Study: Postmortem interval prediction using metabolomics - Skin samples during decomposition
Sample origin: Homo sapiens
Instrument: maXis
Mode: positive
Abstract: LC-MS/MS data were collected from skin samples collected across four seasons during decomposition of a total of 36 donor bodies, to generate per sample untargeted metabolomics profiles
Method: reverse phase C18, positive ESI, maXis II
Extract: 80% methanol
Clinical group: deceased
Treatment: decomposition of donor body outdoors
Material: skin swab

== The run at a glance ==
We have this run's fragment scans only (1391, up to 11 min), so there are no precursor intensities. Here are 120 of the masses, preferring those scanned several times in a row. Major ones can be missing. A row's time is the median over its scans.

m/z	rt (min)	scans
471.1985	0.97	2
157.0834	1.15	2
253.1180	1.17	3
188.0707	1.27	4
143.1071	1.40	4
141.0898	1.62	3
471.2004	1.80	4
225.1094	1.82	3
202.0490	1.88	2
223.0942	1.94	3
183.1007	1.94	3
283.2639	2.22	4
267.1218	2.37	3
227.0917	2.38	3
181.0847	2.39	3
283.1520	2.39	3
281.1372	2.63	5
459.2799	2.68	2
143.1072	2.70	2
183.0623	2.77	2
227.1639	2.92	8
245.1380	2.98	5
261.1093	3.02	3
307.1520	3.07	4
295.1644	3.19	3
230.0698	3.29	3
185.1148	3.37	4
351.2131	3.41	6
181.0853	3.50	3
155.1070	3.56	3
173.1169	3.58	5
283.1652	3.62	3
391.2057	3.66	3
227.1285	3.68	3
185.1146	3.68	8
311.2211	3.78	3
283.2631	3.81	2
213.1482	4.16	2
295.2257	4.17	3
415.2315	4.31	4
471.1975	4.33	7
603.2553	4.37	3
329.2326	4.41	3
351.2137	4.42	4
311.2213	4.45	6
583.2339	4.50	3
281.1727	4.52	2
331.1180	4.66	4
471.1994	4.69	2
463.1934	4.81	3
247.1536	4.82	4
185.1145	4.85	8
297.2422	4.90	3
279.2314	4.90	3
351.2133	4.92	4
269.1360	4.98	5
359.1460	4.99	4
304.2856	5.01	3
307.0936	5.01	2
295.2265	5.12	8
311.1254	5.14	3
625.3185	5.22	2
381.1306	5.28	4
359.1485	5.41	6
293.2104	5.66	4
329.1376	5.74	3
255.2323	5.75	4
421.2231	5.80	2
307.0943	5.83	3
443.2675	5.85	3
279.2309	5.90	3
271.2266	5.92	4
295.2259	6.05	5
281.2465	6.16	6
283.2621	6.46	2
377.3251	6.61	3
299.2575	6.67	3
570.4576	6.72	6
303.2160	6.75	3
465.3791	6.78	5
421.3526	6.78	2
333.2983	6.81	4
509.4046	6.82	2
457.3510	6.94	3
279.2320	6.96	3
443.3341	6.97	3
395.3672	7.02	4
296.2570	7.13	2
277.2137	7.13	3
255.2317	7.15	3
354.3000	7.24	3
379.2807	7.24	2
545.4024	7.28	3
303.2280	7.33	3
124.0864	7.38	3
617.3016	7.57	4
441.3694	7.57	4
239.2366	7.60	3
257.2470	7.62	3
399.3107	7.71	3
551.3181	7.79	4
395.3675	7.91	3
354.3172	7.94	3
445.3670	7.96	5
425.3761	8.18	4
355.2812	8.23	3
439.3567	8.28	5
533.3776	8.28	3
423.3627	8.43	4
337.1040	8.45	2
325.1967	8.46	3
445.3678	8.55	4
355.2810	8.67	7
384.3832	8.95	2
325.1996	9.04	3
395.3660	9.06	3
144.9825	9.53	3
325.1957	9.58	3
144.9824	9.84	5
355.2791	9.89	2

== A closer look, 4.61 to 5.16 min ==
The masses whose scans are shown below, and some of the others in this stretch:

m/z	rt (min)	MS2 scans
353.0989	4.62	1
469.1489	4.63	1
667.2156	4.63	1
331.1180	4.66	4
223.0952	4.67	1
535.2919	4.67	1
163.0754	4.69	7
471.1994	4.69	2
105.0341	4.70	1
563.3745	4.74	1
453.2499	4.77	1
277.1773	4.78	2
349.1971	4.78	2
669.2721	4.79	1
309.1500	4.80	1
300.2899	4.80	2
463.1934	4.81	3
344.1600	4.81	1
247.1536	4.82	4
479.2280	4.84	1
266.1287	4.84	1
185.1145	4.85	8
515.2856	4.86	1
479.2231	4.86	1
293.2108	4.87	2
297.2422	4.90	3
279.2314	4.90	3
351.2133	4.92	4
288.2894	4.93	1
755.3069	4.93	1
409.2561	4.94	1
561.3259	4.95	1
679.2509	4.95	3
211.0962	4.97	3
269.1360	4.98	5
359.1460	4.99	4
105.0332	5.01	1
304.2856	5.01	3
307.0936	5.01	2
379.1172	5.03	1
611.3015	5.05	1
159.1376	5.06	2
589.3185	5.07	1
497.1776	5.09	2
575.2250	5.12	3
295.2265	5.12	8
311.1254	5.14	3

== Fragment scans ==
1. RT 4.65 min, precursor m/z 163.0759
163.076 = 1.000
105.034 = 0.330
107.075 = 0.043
Composition C10H11O2+; not identified further.
Peak formulas, by exact mass: 105.034: C7H5O+ (loss of C3H6O); 163.076: precursor
Structure candidates, most likely first: Benzoylacetone, CC(=O)CC(=O)c1ccccc1 as [M+H]+ 10%; Allyl benzoate, C=CCOC(=O)c1ccccc1 as [M+H]+ 10%; 3-hydroxypropyl benzoate, O=C(OCCCO)c1ccccc1 as [M+H-H2O]+ 4%; none of these 76%

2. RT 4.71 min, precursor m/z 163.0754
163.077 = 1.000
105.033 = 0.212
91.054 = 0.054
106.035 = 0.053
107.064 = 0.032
Composition C10H11O2+; not identified further. Possibly formed in the source.
Peak formulas, by exact mass: 91.054: C7H7+ (loss of C3H4O2); 105.033: C7H5O+ (loss of C3H6O); 163.077: precursor

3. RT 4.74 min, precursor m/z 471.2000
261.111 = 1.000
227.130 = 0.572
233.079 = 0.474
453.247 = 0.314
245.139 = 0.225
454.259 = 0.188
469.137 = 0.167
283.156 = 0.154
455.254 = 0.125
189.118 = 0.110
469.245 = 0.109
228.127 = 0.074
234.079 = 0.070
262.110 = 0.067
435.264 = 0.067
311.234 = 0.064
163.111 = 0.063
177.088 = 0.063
C24H32NaO8+; most likely C24H32O8 as [M+Na]+. No structure assigned. This scan alone may not settle the call.
Peak formulas, by exact mass: 177.088: C9H14NaO2+; 227.130: C12H19O4+; 245.139: C12H21O5+; 283.156: C15H23O5+

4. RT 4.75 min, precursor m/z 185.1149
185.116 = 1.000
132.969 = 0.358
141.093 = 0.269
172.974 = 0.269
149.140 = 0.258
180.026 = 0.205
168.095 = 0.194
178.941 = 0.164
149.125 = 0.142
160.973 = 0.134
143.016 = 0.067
Best ion formula, uncertain: C10H17O3+. This scan alone may not settle the call.

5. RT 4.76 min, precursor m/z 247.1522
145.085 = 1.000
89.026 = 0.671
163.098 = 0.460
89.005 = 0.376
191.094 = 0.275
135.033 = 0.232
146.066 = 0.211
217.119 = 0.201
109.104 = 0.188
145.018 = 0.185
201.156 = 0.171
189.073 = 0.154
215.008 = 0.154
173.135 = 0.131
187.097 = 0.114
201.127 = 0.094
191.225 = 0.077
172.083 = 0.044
Best ion formula, uncertain: C12H23O5+. Some main peaks are unassigned, so the spectrum may be mixed.

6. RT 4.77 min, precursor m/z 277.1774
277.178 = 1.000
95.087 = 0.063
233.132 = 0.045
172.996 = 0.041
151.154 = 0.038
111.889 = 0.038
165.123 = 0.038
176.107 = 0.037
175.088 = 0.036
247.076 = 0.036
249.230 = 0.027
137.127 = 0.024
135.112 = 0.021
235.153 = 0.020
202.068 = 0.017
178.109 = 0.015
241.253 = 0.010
Best ion formula, uncertain: C15H26NaO3+. This scan alone may not settle the call.

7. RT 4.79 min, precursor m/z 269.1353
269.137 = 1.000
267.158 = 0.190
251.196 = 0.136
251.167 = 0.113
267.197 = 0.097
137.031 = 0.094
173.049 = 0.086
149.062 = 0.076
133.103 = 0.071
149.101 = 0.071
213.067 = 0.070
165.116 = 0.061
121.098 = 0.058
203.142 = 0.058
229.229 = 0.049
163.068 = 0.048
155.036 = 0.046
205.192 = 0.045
Composition C12H22NaO5+; not identified further. Another ion of the same compound would help confirm this.

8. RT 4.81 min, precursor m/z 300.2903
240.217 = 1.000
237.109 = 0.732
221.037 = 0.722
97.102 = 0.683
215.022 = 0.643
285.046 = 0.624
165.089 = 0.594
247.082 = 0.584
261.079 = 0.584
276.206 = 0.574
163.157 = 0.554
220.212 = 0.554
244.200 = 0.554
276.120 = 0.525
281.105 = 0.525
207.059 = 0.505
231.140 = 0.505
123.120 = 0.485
Low-mass fragments fit 97.102 C7H13+. Formula: undetermined. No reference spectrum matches.

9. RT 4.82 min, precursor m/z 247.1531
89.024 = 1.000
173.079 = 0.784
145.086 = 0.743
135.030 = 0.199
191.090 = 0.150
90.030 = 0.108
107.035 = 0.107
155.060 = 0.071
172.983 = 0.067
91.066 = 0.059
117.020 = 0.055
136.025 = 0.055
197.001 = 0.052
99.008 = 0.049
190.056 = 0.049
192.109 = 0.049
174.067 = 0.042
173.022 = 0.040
Likely dibutyl (s)-malate, CCCCOC(=O)CC(O)C(=O)OCCCC (C12H22O5, [M+H]+).
Peak formulas, by exact mass: 89.024: C3H5O3+; 99.008: C4H3O3+; 107.035: C3H7O4+; 135.030: C4H7O5+; 145.086: C7H13O3+; 173.079: C8H13O4+ (loss of C4H10O); 191.090: C8H15O5+ (loss of C4H8)
Structure candidates for C12H22O5 [M+H]+, most likely first: dibutyl (s)-malate, CCCCOC(=O)CC(O)C(=O)OCCCC 73%; none of these 27%

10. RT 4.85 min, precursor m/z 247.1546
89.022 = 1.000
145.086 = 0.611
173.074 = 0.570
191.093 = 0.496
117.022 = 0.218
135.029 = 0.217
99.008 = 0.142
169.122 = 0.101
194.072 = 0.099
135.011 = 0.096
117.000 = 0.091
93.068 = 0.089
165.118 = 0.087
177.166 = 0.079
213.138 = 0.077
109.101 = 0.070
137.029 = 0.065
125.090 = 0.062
C12H23O5+; most likely C12H22O5 as [M+H]+. No structure assigned. This scan alone may not settle the call.
Peak formulas, by exact mass: 89.022: C3H5O3+; 99.008: C4H3O3+; 109.101: C8H13+; 135.029: C4H7O5+; 145.086: C7H13O3+; 169.122: C10H17O2+ (loss of C2H6O3); 191.093: C8H15O5+ (loss of C4H8)
Structure candidates for C12H22O5 [M+H]+, most likely first: dibutyl (s)-malate, CCCCOC(=O)CC(O)C(=O)OCCCC 17%; butyl 2-(2-butoxy-2-oxoethoxy)acetate, CCCCOC(=O)COCC(=O)OCCCC 5%; none of these 78%

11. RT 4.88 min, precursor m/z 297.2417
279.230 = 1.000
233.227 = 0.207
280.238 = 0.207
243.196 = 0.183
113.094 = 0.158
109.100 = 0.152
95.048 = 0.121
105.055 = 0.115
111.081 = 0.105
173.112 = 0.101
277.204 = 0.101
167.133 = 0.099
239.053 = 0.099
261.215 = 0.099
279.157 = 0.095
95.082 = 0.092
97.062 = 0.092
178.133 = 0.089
Composition C18H33O3+; not identified further.
Peak formulas, by exact mass: 95.048: C6H7O+; 105.055: C4H9O3+; 109.100: C8H13+; 111.081: C7H11O+; 113.094: C7H13O+; 233.227: C17H29+ (loss of CH2O2 + H2O); 243.196: C14H27O3+ (loss of C4H6); 279.230: C18H31O2+ (loss of H2O)

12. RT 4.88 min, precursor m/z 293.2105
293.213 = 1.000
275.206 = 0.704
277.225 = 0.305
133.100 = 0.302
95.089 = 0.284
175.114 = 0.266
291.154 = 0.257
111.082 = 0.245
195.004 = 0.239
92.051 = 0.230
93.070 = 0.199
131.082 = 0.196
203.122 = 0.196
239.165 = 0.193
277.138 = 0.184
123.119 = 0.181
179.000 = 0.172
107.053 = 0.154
Best ion formula, uncertain: C18H29O3+. Some main peaks are unassigned, so the spectrum may be mixed.

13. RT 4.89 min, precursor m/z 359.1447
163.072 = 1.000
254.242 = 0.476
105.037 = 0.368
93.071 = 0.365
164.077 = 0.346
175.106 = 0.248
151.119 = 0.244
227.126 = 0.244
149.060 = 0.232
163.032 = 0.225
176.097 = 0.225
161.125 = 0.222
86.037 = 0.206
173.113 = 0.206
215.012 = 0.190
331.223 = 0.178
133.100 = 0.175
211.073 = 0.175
Low-mass fragments fit 93.071 C7H9+. Formula: undetermined. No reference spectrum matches.

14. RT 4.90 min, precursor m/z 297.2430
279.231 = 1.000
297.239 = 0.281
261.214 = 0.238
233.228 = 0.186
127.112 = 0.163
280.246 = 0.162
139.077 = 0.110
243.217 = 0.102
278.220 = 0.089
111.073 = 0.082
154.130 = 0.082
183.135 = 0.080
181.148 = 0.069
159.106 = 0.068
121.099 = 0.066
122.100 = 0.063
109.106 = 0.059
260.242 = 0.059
Best ion formula, uncertain: C18H33O3+.
Peak formulas, by exact mass: 127.112: C8H15O+; 139.077: C8H11O2+; 233.228: C17H29+ (loss of CH2O2 + H2O); 279.231: C18H31O2+ (loss of H2O); 297.239: precursor

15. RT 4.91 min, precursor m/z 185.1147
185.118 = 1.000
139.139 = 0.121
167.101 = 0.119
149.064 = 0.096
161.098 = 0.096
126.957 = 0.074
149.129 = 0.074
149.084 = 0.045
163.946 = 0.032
Best ion formula, uncertain: C10H17O3+. This scan alone may not settle the call.

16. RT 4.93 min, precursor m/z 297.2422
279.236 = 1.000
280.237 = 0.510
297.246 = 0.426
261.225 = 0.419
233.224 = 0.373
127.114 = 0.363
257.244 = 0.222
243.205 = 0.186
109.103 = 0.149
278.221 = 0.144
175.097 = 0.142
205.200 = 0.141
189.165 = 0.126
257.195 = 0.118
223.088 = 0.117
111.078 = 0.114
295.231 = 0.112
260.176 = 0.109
Best ion formula, uncertain: C18H33O3+. Some main peaks are unassigned, so the spectrum may be mixed.

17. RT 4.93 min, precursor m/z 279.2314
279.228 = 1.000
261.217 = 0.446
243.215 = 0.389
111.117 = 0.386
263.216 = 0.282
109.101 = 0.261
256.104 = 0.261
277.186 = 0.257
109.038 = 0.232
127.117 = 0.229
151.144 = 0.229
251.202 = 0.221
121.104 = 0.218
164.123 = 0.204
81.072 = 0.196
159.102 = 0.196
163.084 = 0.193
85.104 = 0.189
Precursor loses C2H4 to 251.202. Low-mass fragments fit 111.117 C8H15+. Formula: undetermined. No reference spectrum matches.

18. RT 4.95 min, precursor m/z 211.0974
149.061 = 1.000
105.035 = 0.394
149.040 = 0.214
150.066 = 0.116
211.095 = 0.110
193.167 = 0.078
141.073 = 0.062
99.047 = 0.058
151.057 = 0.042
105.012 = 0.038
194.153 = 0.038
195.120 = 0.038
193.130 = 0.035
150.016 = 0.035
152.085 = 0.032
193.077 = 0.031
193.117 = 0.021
Likely 2-(2-Hydroxyethoxy)ethyl benzoate, O=C(OCCOCCO)c1ccccc1 (C11H14O4, [M+H]+). This scan alone may not settle the call.
Peak formulas, by exact mass: 105.035: C7H5O+ benzoyl; 149.061: C9H9O2+ (piece *CCOC(=O)c1ccccc1); 211.095: precursor
Structure candidates for C11H14O4 [M+H]+, most likely first: 2-(2-Hydroxyethoxy)ethyl benzoate, O=C(OCCOCCO)c1ccccc1 77%; none of these 23%

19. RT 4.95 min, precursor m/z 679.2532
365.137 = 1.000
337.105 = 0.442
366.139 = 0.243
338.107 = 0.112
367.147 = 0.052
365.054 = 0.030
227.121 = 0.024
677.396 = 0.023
Tentative formulas, best first: C28H43N2O17+, score 0.10; C26H48O18P+, score 0.09. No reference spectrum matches.

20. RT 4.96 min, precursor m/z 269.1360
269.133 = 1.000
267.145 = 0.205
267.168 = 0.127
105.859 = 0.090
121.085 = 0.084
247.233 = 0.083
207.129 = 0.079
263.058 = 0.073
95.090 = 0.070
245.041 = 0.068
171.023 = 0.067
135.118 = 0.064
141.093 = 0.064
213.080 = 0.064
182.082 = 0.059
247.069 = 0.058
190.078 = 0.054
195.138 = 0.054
Precursor loses C2H2O3 to 195.138. Low-mass fragments fit 141.093 C8H13O2+, 135.118 C10H15+, 121.085 C5H13O3+. Formula: undetermined. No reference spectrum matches.

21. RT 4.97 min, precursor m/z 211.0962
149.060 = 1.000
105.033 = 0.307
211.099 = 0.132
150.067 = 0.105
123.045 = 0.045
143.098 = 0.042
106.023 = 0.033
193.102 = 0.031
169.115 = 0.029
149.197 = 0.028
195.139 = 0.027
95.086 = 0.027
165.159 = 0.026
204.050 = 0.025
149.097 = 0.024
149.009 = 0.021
Likely 2-(2-Hydroxyethoxy)ethyl benzoate, O=C(OCCOCCO)c1ccccc1 (C11H14O4, [M+H]+). Likely class: Benzene and substituted derivatives.
Peak formulas, by exact mass: 105.033: C7H5O+ benzoyl; 123.045: C7H7O2+ (piece *OC(=O)c1ccccc1); 149.060: C9H9O2+ (piece *CCOC(=O)c1ccccc1); 211.099: precursor
Structure candidates for C11H14O4 [M+H]+, most likely first: 2-(2-Hydroxyethoxy)ethyl benzoate, O=C(OCCOCCO)c1ccccc1 74%; none of these 26%

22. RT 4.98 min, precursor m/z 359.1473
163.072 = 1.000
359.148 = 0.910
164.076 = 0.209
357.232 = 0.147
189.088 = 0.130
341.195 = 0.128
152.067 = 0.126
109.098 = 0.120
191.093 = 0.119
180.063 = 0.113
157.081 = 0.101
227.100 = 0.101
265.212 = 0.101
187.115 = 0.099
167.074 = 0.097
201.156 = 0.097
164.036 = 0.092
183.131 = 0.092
Best ion formula, uncertain: C20H23O6+. This scan alone may not settle the call. Some main peaks are unassigned, so the spectrum may be mixed.

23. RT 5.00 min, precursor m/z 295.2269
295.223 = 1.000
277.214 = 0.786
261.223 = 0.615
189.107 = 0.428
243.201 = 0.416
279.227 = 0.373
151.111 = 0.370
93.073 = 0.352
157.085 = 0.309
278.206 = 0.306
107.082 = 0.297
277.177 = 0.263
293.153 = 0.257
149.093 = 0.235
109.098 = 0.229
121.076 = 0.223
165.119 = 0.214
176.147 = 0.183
Formula: undetermined. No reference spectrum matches.

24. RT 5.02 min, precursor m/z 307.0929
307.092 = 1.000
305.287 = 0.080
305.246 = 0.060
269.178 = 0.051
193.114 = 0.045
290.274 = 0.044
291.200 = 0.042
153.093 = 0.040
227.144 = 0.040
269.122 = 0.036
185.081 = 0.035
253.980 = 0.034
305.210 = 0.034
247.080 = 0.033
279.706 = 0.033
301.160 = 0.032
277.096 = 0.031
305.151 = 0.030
Best ion formula, uncertain: C17H16NaO4+. Another ion of the same compound would help confirm this.

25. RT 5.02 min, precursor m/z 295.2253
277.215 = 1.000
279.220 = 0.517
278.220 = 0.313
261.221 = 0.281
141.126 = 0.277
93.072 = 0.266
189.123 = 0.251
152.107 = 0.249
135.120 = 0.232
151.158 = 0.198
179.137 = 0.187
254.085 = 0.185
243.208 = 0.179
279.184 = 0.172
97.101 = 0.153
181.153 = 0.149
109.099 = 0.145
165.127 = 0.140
Best ion formula, uncertain: C18H31O3+. Some main peaks are unassigned, so the spectrum may be mixed.

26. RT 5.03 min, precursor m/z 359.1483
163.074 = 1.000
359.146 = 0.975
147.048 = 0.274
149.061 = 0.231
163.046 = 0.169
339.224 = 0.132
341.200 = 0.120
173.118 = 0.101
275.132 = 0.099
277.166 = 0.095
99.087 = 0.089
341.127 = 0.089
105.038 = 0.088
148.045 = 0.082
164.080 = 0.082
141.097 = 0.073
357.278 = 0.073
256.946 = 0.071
Best ion formula, uncertain: C20H23O6+. This scan alone may not settle the call.
Peak formulas, by exact mass: 149.061: C9H9O2+; 163.074: C10H11O2+; 173.118: C9H17O3+; 359.146: precursor

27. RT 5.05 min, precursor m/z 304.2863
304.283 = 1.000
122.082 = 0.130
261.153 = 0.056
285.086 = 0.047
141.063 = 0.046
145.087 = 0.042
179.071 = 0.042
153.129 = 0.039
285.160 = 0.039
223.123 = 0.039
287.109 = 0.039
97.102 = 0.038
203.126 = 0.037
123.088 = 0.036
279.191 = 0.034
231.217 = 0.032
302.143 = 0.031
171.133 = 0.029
Low-mass fragments fit 97.102 C7H13+. Formula: undetermined. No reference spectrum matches.

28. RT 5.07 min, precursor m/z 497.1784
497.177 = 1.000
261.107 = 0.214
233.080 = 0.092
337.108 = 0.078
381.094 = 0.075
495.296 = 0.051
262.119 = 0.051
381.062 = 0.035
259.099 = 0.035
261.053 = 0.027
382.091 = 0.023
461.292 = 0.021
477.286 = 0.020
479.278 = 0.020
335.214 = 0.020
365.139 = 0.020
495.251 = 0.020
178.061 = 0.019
C25H30NaO9+; most likely C25H30O9 as [M+Na]+. No structure assigned. Likely class: Benzene and substituted derivatives. This scan alone may not settle the call.
Peak formulas, by exact mass: 259.099: C15H15O4+; 381.062: C18H14NaO8+; 381.094: C19H18NaO7+; 497.177: precursor

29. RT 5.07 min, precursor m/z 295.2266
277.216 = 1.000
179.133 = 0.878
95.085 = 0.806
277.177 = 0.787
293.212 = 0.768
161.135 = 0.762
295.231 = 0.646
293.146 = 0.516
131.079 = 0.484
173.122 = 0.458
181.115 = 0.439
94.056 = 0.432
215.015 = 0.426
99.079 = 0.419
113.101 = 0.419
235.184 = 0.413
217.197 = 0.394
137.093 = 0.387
Best ion formula, uncertain: C18H31O3+. Some main peaks are unassigned, so the spectrum may be mixed.

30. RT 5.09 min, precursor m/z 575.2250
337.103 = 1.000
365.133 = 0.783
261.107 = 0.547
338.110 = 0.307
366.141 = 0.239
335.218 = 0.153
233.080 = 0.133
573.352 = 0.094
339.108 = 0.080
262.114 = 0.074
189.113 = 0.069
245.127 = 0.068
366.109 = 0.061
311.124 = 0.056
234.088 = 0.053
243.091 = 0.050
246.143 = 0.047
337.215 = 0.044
C31H36NaO9+; most likely C31H36O9 as [M+Na]+. No structure assigned.
Peak formulas, by exact mass: 189.113: C9H17O4+; 337.103: C18H18NaO5+; 365.133: C20H22NaO5+

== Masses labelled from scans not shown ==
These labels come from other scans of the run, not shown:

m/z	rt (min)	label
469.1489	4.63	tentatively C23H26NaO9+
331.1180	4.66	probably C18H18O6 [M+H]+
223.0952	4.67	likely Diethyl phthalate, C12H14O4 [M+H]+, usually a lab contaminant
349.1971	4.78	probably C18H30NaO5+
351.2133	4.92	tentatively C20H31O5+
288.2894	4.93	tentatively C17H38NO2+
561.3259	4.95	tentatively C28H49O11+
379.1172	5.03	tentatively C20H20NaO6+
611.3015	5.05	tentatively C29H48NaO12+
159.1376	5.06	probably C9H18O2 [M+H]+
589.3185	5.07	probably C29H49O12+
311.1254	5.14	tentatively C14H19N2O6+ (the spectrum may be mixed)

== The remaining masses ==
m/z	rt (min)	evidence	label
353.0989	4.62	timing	probably [M+Na]+ of the molecule that gives 331.1180 (C18H18O6)
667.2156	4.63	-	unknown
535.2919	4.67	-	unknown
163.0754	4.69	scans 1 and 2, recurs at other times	C10H11O2+ (perhaps background, or a peak's tail)
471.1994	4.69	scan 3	probably C24H32O8 [M+Na]+
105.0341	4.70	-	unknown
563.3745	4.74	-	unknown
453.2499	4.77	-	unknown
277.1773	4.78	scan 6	tentatively C15H26NaO3+
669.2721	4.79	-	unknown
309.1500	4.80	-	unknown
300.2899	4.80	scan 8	unknown
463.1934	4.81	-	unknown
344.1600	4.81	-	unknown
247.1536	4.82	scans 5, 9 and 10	likely dibutyl (s)-malate, C12H22O5 [M+H]+, usually a lab contaminant
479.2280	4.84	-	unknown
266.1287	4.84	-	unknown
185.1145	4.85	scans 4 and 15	tentatively C10H17O3+
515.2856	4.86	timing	probably [2M+Na]+ of the molecule that gives 247.1536 (likely dibutyl (s)-malate), usually a lab contaminant
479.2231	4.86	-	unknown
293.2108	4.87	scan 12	tentatively C18H29O3+ (the spectrum may be mixed)
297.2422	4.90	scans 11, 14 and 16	C18H33O3+
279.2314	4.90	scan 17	unknown
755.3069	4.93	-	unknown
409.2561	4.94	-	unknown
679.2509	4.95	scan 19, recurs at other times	unknown (perhaps background, or a peak's tail)
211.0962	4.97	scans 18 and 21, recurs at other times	likely 2-(2-Hydroxyethoxy)ethyl benzoate, C11H14O4 [M+H]+, usually a lab contaminant (perhaps background, or a peak's tail)
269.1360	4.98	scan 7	probably C12H22NaO5+
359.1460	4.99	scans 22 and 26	tentatively C20H23O6+ (the spectrum may be mixed)
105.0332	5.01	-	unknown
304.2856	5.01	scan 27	unknown
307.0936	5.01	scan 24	tentatively C17H16NaO4+
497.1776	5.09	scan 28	probably C25H30O9 [M+Na]+
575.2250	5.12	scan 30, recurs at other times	probably C31H36O9 [M+Na]+ (perhaps background, or a peak's tail)
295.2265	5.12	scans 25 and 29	tentatively C18H31O3+ (the spectrum may be mixed)

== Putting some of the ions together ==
- At 4.66 min, 2 masses probably come from one molecule, C18H18O6: 331.1180 [M+H]+ and 353.0989 [M+Na]+.
- At 4.82 min, 2 masses probably come from one molecule, likely dibutyl (s)-malate (C12H22O5), usually a lab contaminant: 247.1536 [M+H]+ and 515.2856 [2M+Na]+.